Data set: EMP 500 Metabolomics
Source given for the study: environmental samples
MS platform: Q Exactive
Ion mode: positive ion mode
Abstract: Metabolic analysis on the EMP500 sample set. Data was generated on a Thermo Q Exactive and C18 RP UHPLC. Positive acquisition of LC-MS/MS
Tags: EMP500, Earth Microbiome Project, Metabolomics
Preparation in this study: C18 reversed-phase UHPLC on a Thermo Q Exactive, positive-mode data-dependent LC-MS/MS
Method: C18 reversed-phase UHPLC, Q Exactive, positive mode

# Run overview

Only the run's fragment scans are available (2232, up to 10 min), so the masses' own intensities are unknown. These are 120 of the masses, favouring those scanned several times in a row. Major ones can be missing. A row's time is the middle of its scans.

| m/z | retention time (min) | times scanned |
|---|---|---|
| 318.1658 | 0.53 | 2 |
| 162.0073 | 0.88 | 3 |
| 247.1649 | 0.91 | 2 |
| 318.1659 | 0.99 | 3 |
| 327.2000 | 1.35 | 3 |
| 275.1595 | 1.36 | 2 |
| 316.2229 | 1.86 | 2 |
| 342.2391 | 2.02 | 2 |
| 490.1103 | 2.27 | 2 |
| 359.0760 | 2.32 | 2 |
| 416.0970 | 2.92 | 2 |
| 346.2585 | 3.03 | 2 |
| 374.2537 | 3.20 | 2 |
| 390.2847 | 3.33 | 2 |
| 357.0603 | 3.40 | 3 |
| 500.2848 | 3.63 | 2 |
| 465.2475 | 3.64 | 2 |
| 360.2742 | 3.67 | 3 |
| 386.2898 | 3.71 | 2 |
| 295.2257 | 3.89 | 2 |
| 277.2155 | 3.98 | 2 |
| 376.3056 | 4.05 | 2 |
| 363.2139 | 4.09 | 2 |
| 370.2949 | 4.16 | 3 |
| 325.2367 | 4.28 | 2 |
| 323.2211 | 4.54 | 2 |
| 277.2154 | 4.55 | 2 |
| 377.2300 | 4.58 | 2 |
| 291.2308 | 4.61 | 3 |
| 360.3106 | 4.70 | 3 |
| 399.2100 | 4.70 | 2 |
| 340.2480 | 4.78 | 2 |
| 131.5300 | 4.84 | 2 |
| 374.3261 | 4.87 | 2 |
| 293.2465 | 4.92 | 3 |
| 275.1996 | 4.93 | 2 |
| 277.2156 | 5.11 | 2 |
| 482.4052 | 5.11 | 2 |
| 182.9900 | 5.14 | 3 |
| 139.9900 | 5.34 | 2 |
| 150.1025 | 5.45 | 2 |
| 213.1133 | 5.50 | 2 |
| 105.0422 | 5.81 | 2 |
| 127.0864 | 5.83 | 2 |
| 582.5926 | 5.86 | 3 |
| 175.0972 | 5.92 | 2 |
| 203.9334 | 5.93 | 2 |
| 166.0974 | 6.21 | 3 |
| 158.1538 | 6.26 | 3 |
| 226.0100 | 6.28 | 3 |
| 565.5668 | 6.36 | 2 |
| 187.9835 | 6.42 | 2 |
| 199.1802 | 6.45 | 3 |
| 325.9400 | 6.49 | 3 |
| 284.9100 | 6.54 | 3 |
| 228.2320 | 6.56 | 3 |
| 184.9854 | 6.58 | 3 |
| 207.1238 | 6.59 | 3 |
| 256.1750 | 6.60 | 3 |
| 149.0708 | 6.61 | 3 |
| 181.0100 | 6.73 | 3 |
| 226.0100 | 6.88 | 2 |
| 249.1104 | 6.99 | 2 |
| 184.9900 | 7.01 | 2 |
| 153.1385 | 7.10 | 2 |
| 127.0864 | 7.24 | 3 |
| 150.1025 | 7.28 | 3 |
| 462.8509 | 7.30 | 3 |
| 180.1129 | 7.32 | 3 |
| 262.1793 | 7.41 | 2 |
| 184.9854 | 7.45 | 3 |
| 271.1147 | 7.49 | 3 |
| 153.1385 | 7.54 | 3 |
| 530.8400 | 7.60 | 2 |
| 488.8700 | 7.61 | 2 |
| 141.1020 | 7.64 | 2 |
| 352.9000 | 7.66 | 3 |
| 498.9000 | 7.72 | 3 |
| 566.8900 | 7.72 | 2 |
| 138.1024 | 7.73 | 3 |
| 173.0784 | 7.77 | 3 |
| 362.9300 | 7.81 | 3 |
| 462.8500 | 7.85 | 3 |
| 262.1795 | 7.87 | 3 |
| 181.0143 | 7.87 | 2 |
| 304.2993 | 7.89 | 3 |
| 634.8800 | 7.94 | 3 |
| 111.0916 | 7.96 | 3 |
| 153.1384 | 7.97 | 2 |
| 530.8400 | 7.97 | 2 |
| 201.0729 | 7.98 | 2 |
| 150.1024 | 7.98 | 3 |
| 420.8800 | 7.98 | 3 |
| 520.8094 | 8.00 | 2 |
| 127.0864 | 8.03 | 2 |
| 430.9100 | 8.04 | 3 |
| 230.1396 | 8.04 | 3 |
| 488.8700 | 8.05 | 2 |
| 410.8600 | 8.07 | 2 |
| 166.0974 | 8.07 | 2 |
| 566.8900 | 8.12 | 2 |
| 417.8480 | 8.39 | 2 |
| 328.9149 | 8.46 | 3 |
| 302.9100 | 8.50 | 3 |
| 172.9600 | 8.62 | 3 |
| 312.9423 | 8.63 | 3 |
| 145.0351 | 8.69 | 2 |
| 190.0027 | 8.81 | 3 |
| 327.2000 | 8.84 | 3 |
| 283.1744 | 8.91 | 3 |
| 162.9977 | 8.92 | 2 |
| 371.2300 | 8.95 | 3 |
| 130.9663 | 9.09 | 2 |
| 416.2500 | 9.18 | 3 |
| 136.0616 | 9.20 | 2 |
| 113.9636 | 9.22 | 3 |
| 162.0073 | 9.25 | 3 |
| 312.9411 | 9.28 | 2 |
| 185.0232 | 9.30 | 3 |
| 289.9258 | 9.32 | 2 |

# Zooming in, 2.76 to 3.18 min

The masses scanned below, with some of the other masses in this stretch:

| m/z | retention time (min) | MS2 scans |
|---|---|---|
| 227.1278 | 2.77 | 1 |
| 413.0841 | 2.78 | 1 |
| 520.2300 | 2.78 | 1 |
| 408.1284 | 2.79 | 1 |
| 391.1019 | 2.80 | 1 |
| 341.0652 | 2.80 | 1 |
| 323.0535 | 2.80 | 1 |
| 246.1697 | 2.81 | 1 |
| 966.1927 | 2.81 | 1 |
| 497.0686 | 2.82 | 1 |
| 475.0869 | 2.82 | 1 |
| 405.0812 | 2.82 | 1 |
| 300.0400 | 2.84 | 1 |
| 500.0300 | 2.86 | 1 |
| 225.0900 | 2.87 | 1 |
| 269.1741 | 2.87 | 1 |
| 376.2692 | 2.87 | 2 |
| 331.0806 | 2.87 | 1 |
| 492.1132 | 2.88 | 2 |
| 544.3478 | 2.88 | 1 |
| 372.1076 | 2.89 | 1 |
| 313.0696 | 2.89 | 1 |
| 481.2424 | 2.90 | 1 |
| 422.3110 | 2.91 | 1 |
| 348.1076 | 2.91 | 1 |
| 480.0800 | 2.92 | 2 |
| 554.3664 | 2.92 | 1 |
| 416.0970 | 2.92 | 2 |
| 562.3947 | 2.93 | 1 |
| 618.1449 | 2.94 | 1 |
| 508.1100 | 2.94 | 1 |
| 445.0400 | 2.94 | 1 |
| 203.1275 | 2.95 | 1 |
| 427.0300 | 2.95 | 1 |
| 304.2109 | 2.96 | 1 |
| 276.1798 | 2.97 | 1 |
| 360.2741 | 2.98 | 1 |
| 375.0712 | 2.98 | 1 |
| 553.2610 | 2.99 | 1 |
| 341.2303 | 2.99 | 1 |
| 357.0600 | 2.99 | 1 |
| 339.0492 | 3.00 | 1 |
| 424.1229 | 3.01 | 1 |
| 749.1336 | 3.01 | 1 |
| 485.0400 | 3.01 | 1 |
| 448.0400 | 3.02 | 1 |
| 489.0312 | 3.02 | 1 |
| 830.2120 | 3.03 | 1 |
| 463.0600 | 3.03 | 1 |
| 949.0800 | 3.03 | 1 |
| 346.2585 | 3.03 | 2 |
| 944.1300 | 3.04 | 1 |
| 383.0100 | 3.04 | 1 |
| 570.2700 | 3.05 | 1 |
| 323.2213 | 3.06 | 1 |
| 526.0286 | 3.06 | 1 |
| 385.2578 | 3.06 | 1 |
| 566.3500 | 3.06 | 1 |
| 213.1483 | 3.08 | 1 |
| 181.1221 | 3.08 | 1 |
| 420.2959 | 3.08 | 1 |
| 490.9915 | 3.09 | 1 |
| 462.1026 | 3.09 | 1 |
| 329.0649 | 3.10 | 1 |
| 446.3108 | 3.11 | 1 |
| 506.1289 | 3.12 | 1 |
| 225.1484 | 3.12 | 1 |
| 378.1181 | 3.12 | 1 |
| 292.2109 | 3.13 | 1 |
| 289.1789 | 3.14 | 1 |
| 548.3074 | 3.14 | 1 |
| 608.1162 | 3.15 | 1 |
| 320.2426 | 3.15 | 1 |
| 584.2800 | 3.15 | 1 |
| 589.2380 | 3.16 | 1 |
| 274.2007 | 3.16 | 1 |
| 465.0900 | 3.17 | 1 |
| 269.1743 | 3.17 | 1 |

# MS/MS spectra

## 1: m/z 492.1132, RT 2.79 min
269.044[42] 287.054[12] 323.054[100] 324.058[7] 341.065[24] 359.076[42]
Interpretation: Tentatively Cc1cc(O)c(CO)c2c1C(=O)Oc1c(COC(=O)C=CC(=O)O)c(O)c(C(=O)O)c(C)c1O2 or a related isomer (C22H18O12, [M+NH4]+). Class: Depsides and depsidones.
Possible structures (probability):
- Cc1cc(O)c(CO)c2c1C(=O)Oc1c(COC(=O)C=CC(=O)O)c(O)c(C(=O)O)c(C)c1O2 as [M+NH4]+ (0.39)
- Cc1cc(O)c(CO)c2c1C(=O)Oc1c(CO)c(O)c(C(=O)NC(CC(=O)O)C(=O)O)c(C)c1O2 as [M+H]+ (in silico) (0.09)
- other (0.52)
Fragment ions:
- 269.044 = C15H9O5+
- 287.054 = C15H11O6+
- 323.054 = C18H11O6+
- 341.065 = C18H13O7+
- 359.076 = C18H15O8+

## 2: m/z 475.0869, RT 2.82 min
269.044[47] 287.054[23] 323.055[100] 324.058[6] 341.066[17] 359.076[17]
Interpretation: Appears at about the same time as scan 1, and together they fit one molecule, C22H18O12, as [M+NH4]+ there and [M+H]+ here. [M+H]+ of C22H18O12; probably Cc1cc(O)c(CO)c2c1C(=O)Oc1c(COC(=O)C=CC(=O)O)c(O)c(C(=O)O)c(C)c1O2 or a near isomer. Class: Depsides and depsidones.
Possible structures for C22H18O12 [M+H]+ (probability):
- Cc1cc(O)c(CO)c2c1C(=O)Oc1c(COC(=O)C=CC(=O)O)c(O)c(C(=O)O)c(C)c1O2 (0.45)
- other (0.55)
Fragment ions:
- 269.044 = C15H9O5+
- 287.054 = C15H11O6+
- 323.055 = C18H11O6+
- 341.066 = C18H13O7+
- 359.076 = C18H15O8+

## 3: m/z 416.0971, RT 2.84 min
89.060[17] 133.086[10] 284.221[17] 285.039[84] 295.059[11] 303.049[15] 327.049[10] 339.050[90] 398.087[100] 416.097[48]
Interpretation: C20H18NO9+; most likely C20H17NO9 as [M+H]+. No structure assigned.
Possible structures for C20H17NO9 [M+H]+ (probability):
- CC(=O)NCc1c(O)c(C(=O)O)c(C)c2c1OC(=O)c1c(C)cc(O)c(C=O)c1O2 (in silico) (0.16)
- other (0.84)
Fragment ions:
- 89.060 = C4H9O2+
- 285.039 = C15H9O6+
- 295.059 = C17H11O5+
- 303.049 = C15H11O7+
- 327.049 = C17H11O7+ (C3H7NO2 lost)
- 339.050 = C18H11O7+ (C2H7NO2 lost)
- 398.087 = C20H16NO8+ (H2O lost)
- 416.097 = C20H18NO9+ (precursor)

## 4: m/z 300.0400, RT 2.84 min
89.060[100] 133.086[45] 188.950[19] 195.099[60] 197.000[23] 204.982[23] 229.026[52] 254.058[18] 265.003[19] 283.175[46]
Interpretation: Neutral losses: H2O + NH3 to 265.003. Low-mass fragments fit 89.060 C4H9O2+. Possible markers: 89.060 (polyethylene glycol unit).

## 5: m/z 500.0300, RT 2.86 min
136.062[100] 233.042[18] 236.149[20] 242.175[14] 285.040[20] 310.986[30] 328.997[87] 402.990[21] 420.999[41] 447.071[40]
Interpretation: Unknown.

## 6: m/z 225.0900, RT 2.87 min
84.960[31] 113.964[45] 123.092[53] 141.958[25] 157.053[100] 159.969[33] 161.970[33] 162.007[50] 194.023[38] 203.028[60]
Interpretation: Low-mass fragments fit 123.092 C7H11N2+.

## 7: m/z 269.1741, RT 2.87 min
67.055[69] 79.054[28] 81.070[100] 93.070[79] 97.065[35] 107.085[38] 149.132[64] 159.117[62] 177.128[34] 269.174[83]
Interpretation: Composition C15H25O4+; not identified further.
Fragment ions:
- 67.055 = C5H7+
- 79.054 = C6H7+
- 81.070 = C6H9+
- 93.070 = C7H9+
- 97.065 = C6H9O+
- 107.085 = C8H11+
- 149.132 = C11H17+
- 159.117 = C12H15+
- 177.128 = C12H17O+ (C3H8O3 lost)
- 269.174 = C15H25O4+ (precursor)

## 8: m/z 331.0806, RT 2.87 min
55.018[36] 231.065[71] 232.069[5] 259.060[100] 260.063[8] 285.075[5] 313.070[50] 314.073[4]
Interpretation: Composition C17H15O7+; not identified further.
Fragment ions:
- 55.018 = C3H3O+
- 231.065 = C13H11O4+
- 259.060 = C14H11O5+ (C3H4O2 lost)
- 285.075 = C16H13O5+ (CH2O2 lost)
- 313.070 = C17H13O6+ (H2O lost)

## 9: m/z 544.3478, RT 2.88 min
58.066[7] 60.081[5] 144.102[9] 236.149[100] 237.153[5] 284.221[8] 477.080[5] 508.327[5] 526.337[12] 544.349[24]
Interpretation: C28H50NO9+; most likely C28H49NO9 as [M+H]+. No structure assigned.
Fragment ions:
- 58.066 = C3H8N+
- 60.081 = C3H10N+
- 144.102 = C7H14NO2+
- 236.149 = C10H22NO5+
- 284.221 = C16H30NO3+
- 508.327 = C28H46NO7+ (2 H2O lost)
- 526.337 = C28H48NO8+ (H2O lost)
- 544.349 = C28H50NO9+ (precursor)

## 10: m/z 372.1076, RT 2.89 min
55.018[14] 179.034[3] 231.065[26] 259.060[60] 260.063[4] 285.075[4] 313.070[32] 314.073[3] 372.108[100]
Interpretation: Composition C19H18NO7+; not identified further.
Fragment ions:
- 55.018 = C3H3O+
- 179.034 = C9H7O4+
- 231.065 = C13H11O4+
- 259.060 = C14H11O5+
- 285.075 = C16H13O5+ (C3H5NO2 lost)
- 313.070 = C17H13O6+ (C2H5NO lost)
- 372.108 = C19H18NO7+ (precursor)

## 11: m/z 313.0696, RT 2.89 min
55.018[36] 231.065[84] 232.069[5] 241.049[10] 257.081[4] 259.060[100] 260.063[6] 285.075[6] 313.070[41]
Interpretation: Composition C17H13O6+; not identified further.
Fragment ions:
- 55.018 = C3H3O+
- 231.065 = C13H11O4+ (C4H2O2 lost)
- 241.049 = C14H9O4+ (C3H4O2 lost)
- 257.081 = C15H13O4+ (C2O2 lost)
- 259.060 = C14H11O5+ (C3H2O lost)
- 285.075 = C16H13O5+ (CO lost)
- 313.070 = C17H13O6+ (precursor)

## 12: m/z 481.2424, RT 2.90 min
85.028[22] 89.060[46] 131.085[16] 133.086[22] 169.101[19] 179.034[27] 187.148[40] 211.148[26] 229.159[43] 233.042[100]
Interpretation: Composition C25H37O9+; not identified further. This scan alone may not settle the call.
Fragment ions:
- 85.028 = C4H5O2+
- 89.060 = C4H9O2+
- 131.085 = C10H11+
- 133.086 = C6H13O3+
- 169.101 = C13H13+
- 179.034 = C9H7O4+
- 187.148 = C14H19+
- 211.148 = C16H19+
- 229.159 = C16H21O+

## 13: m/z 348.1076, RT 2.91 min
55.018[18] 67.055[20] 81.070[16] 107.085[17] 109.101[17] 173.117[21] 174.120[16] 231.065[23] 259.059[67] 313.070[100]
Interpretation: Best ion formula, uncertain: C17H18NO7+. This ion alone may not settle the call.
Fragment ions:
- 55.018 = C3H3O+
- 67.055 = C5H7+
- 81.070 = C6H9+
- 107.085 = C8H11+
- 109.101 = C8H13+
- 231.065 = C13H11O4+
- 259.059 = C14H11O5+ (C3H7NO2 lost)
- 313.070 = C17H13O6+ (H2O + NH3 lost)

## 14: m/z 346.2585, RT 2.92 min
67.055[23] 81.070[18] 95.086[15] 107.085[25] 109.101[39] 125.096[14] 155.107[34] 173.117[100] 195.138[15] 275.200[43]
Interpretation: C18H36NO5+; most likely C18H32O5 as [M+NH4]+. No structure assigned. Class: Fatty Acyls.
Fragment ions:
- 67.055 = C5H7+
- 81.070 = C6H9+
- 95.086 = C7H11+
- 107.085 = C8H11+
- 109.101 = C8H13+
- 125.096 = C8H13O+
- 155.107 = C9H15O2+
- 173.117 = C9H17O3+
- 275.200 = C18H27O2+

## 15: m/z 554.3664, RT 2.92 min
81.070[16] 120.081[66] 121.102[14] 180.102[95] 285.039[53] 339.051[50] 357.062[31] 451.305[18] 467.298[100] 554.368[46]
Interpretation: C30H52NO8+; most likely C30H51NO8 as [M+H]+. No structure assigned. This scan alone may not settle the call.
Fragment ions:
- 81.070 = C6H9+
- 120.081 = C8H10N+
- 121.102 = C9H13+
- 180.102 = C10H14NO2+
- 451.305 = C26H43O6+
- 467.298 = C26H43O7+ (C4H9NO lost)
- 554.368 = C30H52NO8+ (precursor)

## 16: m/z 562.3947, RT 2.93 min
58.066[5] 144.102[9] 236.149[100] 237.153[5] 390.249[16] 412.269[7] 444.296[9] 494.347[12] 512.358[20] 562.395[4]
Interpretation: Best ion formula, uncertain: C29H56NO9+.
Fragment ions:
- 58.066 = C3H8N+
- 144.102 = C7H14NO2+
- 236.149 = C10H22NO5+
- 390.249 = C19H36NO7+
- 444.296 = C23H42NO7+
- 494.347 = C28H48NO6+
- 512.358 = C28H50NO7+
- 562.395 = C29H56NO9+ (precursor)

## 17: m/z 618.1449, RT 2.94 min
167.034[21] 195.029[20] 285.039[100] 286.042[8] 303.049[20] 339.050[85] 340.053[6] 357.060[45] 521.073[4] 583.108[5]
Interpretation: Formula candidates: C28H28NO15+, score 0.51; C20H34N3O15P2+, score 0.19. Assuming C28H28NO15+: assigned ions: 583.108 C28H23O14+, 521.073 C26H17O12+, 357.060 C18H13O8+, 339.050 C18H11O7+, 303.049 C15H11O7+, 285.039 C15H9O6+, 195.029 C9H7O5+, 167.034 C8H7O4+.

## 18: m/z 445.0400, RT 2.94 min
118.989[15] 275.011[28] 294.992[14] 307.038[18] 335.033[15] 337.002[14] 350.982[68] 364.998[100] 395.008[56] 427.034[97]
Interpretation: No annotation.

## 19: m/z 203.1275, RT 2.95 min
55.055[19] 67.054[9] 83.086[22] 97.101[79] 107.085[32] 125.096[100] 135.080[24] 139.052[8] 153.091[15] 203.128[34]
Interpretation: Level 3: related to the [M+H]+ ion of Azelaic acid, O=C(O)CCCCCCCC(=O)O, with +CH2 (+14.0157 Da). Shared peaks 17, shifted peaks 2. That gives C10H18O4 ([M+H]+). Probably one more CH2 (methylated form or homolog); the site is not known.
Fragment ions:
- 55.055 = C4H7+
- 67.054 = C5H7+
- 83.086 = C6H11+
- 97.101 = C7H13+
- 107.085 = C8H11+
- 125.096 = C8H13O+ (C2H6O3 lost)
- 135.080 = C9H11O+
- 153.091 = C9H13O2+
- 203.128 = C10H19O4+ (precursor)

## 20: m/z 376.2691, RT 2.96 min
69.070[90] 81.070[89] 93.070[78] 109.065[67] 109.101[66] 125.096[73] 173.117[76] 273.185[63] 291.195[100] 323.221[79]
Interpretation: C19H38NO6+; most likely C19H34O6 as [M+NH4]+. No structure assigned.
Fragment ions:
- 69.070 = C5H9+
- 81.070 = C6H9+
- 93.070 = C7H9+
- 109.065 = C7H9O+
- 109.101 = C8H13+
- 125.096 = C8H13O+
- 173.117 = C9H17O3+
- 273.185 = C18H25O2+
- 291.195 = C18H27O3+
- 323.221 = C19H31O4+ (2 H2O + NH3 lost)

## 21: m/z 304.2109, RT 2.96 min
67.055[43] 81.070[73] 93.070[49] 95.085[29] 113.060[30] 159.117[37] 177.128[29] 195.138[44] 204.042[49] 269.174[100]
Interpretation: C15H30NO5+; most likely C15H26O5 as [M+NH4]+. No structure assigned.
Fragment ions:
- 67.055 = C5H7+
- 81.070 = C6H9+
- 93.070 = C7H9+
- 95.085 = C7H11+
- 113.060 = C6H9O2+
- 159.117 = C12H15+
- 177.128 = C12H17O+
- 195.138 = C12H19O2+
- 269.174 = C15H25O4+ (H2O + NH3 lost)

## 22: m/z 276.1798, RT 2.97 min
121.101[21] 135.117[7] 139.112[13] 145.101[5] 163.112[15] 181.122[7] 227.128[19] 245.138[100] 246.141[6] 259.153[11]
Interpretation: Composition C13H26NO5+; not identified further.
Fragment ions:
- 121.101 = C9H13+
- 135.117 = C10H15+
- 139.112 = C9H15O+
- 145.101 = C11H13+
- 163.112 = C11H15O+
- 181.122 = C11H17O2+
- 227.128 = C12H19O4+
- 245.138 = C12H21O5+ (CH5N lost)
- 259.153 = C13H23O5+ (NH3 lost)

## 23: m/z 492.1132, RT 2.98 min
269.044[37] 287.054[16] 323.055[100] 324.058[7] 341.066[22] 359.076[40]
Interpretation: Elutes with scan 2, and together they fit one molecule, C22H18O12, as [M+H]+ there and [M+NH4]+ here. Tentatively Cc1cc(O)c(CO)c2c1C(=O)Oc1c(COC(=O)C=CC(=O)O)c(O)c(C(=O)O)c(C)c1O2 or a related isomer (C22H18O12, [M+NH4]+). Class: Depsides and depsidones.
Possible structures (probability):
- Cc1cc(O)c(CO)c2c1C(=O)Oc1c(COC(=O)C=CC(=O)O)c(O)c(C(=O)O)c(C)c1O2 as [M+NH4]+ (0.39)
- Cc1cc(O)c(CO)c2c1C(=O)Oc1c(CO)c(O)c(C(=O)NC(CC(=O)O)C(=O)O)c(C)c1O2 as [M+H]+ (in silico) (0.09)
- other (0.52)
Fragment ions:
- 269.044 = C15H9O5+
- 287.054 = C15H11O6+
- 323.055 = C18H11O6+
- 341.066 = C18H13O7+
- 359.076 = C18H15O8+

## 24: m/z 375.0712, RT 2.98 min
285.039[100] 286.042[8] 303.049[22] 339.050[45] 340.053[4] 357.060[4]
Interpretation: [M+H]+ of C18H14O9; best candidate, uncertain: Protocetraric acid, Cc1cc(O)c(C=O)c2c1C(=O)Oc1c(CO)c(O)c(C(=O)O)c(C)c1O2.
Possible structures for C18H14O9 [M+H]+ (probability):
- Protocetraric acid, Cc1cc(O)c(C=O)c2c1C(=O)Oc1c(CO)c(O)c(C(=O)O)c(C)c1O2 (0.59)
- other (0.41)
Fragment ions:
- 285.039 = C15H9O6+ (C3H6O3 lost)
- 303.049 = C15H11O7+ (C3H4O2 lost)
- 339.050 = C18H11O7+ (2 H2O lost)
- 357.060 = C18H13O8+ (H2O lost)

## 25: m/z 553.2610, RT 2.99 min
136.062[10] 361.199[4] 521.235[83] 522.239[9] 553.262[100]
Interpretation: Best ion formula, uncertain: C26H42NaO11+.
Fragment ions:
- 521.235 = C25H38NaO10+ (CH4O lost)
- 553.262 = C26H42NaO11+ (precursor)

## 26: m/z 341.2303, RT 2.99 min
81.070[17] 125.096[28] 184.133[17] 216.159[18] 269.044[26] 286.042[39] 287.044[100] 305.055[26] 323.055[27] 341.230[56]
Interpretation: Best ion formula, uncertain: C19H33O5+. This scan alone may not settle the call. Some main peaks are unassigned, so the spectrum may be mixed.

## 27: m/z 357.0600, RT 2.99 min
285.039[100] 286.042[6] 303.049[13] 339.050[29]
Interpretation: Comes out with scan 24, and together they fit one molecule, C18H14O9, as [M+H]+ there and [M+H-H2O]+ here. That would make the ion C18H13O8+.
Fragment ions:
- 285.039 = C15H9O6+ (C3H4O2 lost)
- 303.049 = C15H11O7+ (C3H2O lost)
- 339.050 = C18H11O7+ (H2O lost)

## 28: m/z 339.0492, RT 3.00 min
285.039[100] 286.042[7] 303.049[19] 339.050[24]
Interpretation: Appears at about the same time as scan 24, and together they fit one molecule, C18H14O9, as [M+H]+ there and [M+H-2H2O]+ here. So this ion is probably C18H11O7+.
Fragment ions:
- 285.039 = C15H9O6+ (C3H2O lost)
- 339.050 = C18H11O7+ (precursor)

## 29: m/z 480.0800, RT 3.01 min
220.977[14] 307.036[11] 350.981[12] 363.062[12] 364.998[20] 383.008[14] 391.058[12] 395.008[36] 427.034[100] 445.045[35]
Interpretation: Likely iron adduct ion: FeC16H26NO12+.

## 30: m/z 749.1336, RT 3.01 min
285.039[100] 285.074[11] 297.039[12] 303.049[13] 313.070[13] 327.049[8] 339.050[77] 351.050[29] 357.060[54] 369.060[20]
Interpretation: Comes out with scan 24, and together they fit one molecule, C18H14O9, as [M+H]+ there and [2M+H]+ here. The ion is then C36H29O18+.
Fragment ions:
- 285.039 = C15H9O6+
- 285.074 = C16H13O5+
- 297.039 = C16H9O6+
- 303.049 = C15H11O7+
- 313.070 = C17H13O6+
- 327.049 = C17H11O7+
- 339.050 = C18H11O7+
- 351.050 = C19H11O7+
- 357.060 = C18H13O8+
- 369.060 = C19H13O8+

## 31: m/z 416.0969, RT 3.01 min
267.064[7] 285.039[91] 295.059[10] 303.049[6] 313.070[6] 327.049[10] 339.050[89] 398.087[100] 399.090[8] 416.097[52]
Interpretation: C20H18NO9+; most likely C20H17NO9 as [M+H]+. No structure assigned.
Possible structures for C20H17NO9 [M+H]+ (probability):
- CC(=O)NCc1c(O)c(C(=O)O)c(C)c2c1OC(=O)c1c(C)cc(O)c(C=O)c1O2 (in silico) (0.16)
- other (0.84)
Fragment ions:
- 267.064 = C16H11O4+
- 285.039 = C15H9O6+
- 295.059 = C17H11O5+
- 303.049 = C15H11O7+
- 313.070 = C17H13O6+
- 327.049 = C17H11O7+ (C3H7NO2 lost)
- 339.050 = C18H11O7+ (C2H7NO2 lost)
- 398.087 = C20H16NO8+ (H2O lost)
- 416.097 = C20H18NO9+ (precursor)

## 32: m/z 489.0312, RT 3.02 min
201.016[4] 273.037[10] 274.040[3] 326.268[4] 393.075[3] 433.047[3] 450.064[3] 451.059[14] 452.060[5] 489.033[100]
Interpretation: Unassigned.

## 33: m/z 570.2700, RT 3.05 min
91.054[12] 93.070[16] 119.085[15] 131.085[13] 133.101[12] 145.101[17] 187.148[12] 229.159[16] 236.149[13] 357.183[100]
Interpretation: Low-mass fragments fit 145.101 C11H13+, 133.101 C10H13+, 131.085 C10H11+, 119.085 C9H11+, 93.070 C7H9+, 91.054 C7H7+. Formula candidates: C31H40NO9+, score 0.23.

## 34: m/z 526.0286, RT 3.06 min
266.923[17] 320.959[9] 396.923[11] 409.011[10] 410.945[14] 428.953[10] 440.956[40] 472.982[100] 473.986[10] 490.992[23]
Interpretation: Neutral losses: H2O + NH3 to 490.992.

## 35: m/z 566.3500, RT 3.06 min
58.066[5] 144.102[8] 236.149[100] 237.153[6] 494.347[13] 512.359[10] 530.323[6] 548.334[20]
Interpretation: Best ion formula, uncertain: C31H52NO6S+.
Fragment ions:
- 58.066 = C3H8N+
- 144.102 = C7H14NO2+
- 236.149 = C10H22NO5+
- 494.347 = C28H48NO6+ (C3H4S lost)

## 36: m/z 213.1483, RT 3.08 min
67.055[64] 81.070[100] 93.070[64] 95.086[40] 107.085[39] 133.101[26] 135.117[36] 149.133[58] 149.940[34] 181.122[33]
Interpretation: Composition C12H21O3+; not identified further.
Fragment ions:
- 67.055 = C5H7+
- 81.070 = C6H9+
- 93.070 = C7H9+
- 95.086 = C7H11+
- 107.085 = C8H11+
- 133.101 = C10H13+
- 135.117 = C10H15+ (C2H6O3 lost)
- 149.133 = C11H17+ (CH2O2 + H2O lost)
- 181.122 = C11H17O2+ (CH4O lost)

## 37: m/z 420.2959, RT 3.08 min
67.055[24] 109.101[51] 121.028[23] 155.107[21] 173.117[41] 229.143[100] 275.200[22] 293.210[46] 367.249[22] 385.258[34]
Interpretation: C21H42NO7+; most likely C21H38O7 as [M+NH4]+. No structure assigned. Class: Fatty Acyls.
Fragment ions:
- 67.055 = C5H7+
- 109.101 = C8H13+
- 121.028 = C7H5O2+
- 155.107 = C9H15O2+
- 173.117 = C9H17O3+
- 229.143 = C12H21O4+
- 275.200 = C18H27O2+
- 293.210 = C18H29O3+
- 367.249 = C21H35O5+ (2 H2O + NH3 lost)
- 385.258 = C21H37O6+ (H2O + NH3 lost)

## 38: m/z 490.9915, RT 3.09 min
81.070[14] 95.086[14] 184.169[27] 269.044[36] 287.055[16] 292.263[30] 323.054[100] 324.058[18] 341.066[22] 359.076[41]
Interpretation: Low-mass fragments fit 95.086 C7H11+, 81.070 C6H9+.

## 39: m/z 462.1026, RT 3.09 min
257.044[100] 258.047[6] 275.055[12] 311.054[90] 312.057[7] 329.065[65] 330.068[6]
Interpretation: Not annotated.

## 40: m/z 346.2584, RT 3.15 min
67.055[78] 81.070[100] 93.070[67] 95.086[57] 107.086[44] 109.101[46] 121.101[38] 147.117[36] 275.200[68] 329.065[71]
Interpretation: C18H36NO5+; most likely C18H32O5 as [M+NH4]+. No structure assigned.
Fragment ions:
- 67.055 = C5H7+
- 81.070 = C6H9+
- 93.070 = C7H9+
- 95.086 = C7H11+
- 107.086 = C8H11+
- 109.101 = C8H13+
- 121.101 = C9H13+
- 147.117 = C11H15+
- 275.200 = C18H27O2+

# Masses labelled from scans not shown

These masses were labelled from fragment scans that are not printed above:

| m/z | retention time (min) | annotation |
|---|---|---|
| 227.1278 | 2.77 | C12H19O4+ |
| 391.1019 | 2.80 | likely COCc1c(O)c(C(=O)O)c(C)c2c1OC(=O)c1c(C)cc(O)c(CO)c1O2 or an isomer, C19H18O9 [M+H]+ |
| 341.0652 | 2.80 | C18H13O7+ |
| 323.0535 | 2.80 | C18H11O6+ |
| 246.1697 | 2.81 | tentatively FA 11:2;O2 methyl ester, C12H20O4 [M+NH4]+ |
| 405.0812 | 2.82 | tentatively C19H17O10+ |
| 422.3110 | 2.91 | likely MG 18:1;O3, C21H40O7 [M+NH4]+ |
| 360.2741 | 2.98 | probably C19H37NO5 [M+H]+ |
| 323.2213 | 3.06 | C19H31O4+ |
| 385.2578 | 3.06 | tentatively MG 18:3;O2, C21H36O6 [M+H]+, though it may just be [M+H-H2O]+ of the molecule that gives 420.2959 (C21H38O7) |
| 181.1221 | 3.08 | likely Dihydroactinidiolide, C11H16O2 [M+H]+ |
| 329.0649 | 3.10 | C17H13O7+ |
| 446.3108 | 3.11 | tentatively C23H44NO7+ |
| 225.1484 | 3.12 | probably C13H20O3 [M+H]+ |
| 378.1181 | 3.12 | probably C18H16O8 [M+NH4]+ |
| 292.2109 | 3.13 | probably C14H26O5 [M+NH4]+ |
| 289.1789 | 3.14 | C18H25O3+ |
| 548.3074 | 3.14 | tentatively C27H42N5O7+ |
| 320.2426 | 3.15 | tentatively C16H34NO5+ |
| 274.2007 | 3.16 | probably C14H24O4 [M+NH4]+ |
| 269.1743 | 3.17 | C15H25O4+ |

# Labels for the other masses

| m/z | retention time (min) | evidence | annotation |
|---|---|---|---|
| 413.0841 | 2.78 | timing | probably [M+Na]+ of the molecule that gives 391.1019 (C19H18O9) |
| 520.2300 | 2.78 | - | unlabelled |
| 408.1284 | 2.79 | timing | probably [M+NH4]+ of the molecule that gives 391.1019 (C19H18O9) |
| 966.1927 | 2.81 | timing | probably [2M+NH4]+ of the molecule that gives 475.0869 (C22H18O12) |
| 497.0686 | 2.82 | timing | probably [M+Na]+ of the molecule that gives 475.0869 (C22H18O12) |
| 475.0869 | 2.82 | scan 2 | likely Cc1cc(O)c(CO)c2c1C(=O)Oc1c(COC(=O)C=CC(=O)O)c(O)c(C(=O)O)c(C)c1O2 or an isomer, C22H18O12 [M+H]+ |
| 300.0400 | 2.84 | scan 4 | unlabelled |
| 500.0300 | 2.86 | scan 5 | unlabelled |
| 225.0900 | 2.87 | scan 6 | unlabelled |
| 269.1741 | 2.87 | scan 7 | C15H25O4+ |
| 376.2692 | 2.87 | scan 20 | probably C19H34O6 [M+NH4]+ |
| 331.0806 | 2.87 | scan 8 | C17H15O7+ |
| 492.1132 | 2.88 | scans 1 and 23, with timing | probably [M+NH4]+ of the molecule that gives 475.0869 (C22H18O12) |
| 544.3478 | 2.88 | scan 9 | probably C28H49NO9 [M+H]+ |
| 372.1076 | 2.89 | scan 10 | C19H18NO7+ |
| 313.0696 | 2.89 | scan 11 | C17H13O6+ |
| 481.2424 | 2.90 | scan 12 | probably C25H37O9+ |
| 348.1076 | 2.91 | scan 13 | tentatively C17H18NO7+ |
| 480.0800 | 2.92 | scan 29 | probably an iron adduct ion |
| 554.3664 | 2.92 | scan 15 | probably C30H51NO8 [M+H]+ |
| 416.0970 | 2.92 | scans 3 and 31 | probably C20H17NO9 [M+H]+ |
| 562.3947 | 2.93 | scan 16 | tentatively C29H56NO9+ |
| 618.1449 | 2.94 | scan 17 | unlabelled |
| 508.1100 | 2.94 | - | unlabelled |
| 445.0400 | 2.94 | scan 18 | unlabelled |
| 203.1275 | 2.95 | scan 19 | probably C10H18O4 [M+H]+ |
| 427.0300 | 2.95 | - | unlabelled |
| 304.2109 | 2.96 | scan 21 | probably C15H26O5 [M+NH4]+ |
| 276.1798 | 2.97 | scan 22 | C13H26NO5+ |
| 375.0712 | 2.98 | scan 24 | tentatively Protocetraric acid, C18H14O9 [M+H]+ |
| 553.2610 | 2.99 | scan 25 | tentatively C26H42NaO11+ |
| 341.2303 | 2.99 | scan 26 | tentatively C19H33O5+ (the spectrum may be mixed) |
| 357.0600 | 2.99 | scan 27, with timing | probably [M+H-H2O]+ of the molecule that gives 375.0712 (tentatively Protocetraric acid) |
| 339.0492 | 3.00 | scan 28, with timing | probably [M+H-2H2O]+ of the molecule that gives 375.0712 (tentatively Protocetraric acid) |
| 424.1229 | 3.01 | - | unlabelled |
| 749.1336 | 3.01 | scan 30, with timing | probably [2M+H]+ of the molecule that gives 375.0712 (tentatively Protocetraric acid) |
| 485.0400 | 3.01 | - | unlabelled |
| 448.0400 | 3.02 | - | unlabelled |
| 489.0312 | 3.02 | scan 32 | unlabelled |
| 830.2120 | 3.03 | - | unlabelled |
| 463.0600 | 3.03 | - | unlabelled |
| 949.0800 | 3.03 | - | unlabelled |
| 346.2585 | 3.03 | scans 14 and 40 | probably C18H32O5 [M+NH4]+ |
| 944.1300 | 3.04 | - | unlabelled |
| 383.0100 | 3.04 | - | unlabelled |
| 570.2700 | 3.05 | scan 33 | unlabelled |
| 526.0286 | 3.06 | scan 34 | unlabelled |
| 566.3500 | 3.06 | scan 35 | tentatively C31H52NO6S+ |
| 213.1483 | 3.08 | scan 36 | C12H21O3+ |
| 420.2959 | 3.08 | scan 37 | probably C21H38O7 [M+NH4]+ |
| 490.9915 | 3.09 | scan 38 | unlabelled |
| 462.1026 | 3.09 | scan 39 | unlabelled |
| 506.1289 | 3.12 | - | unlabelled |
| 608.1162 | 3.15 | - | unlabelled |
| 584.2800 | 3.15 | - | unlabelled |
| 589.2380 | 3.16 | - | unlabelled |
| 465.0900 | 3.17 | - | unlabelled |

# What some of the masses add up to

- At 2.80 min, 3 masses probably come from one molecule, likely COCc1c(O)c(C(=O)O)c(C)c2c1OC(=O)c1c(C)cc(O)c(CO)c1O2 or an isomer (C19H18O9): 391.1019 [M+H]+, 413.0841 [M+Na]+ and 408.1284 [M+NH4]+.
- At 2.82 min, 4 masses probably come from one molecule, likely Cc1cc(O)c(CO)c2c1C(=O)Oc1c(COC(=O)C=CC(=O)O)c(O)c(C(=O)O)c(C)c1O2 or an isomer (C22H18O12): 475.0869 [M+H]+, 497.0686 [M+Na]+, 492.1132 [M+NH4]+ and 966.1927 [2M+NH4]+.
- At 2.98 min, 4 masses probably come from one molecule, tentatively Protocetraric acid (C18H14O9): 375.0712 [M+H]+, 357.0600 [M+H-H2O]+, 339.0492 [M+H-2H2O]+ and 749.1336 [2M+H]+.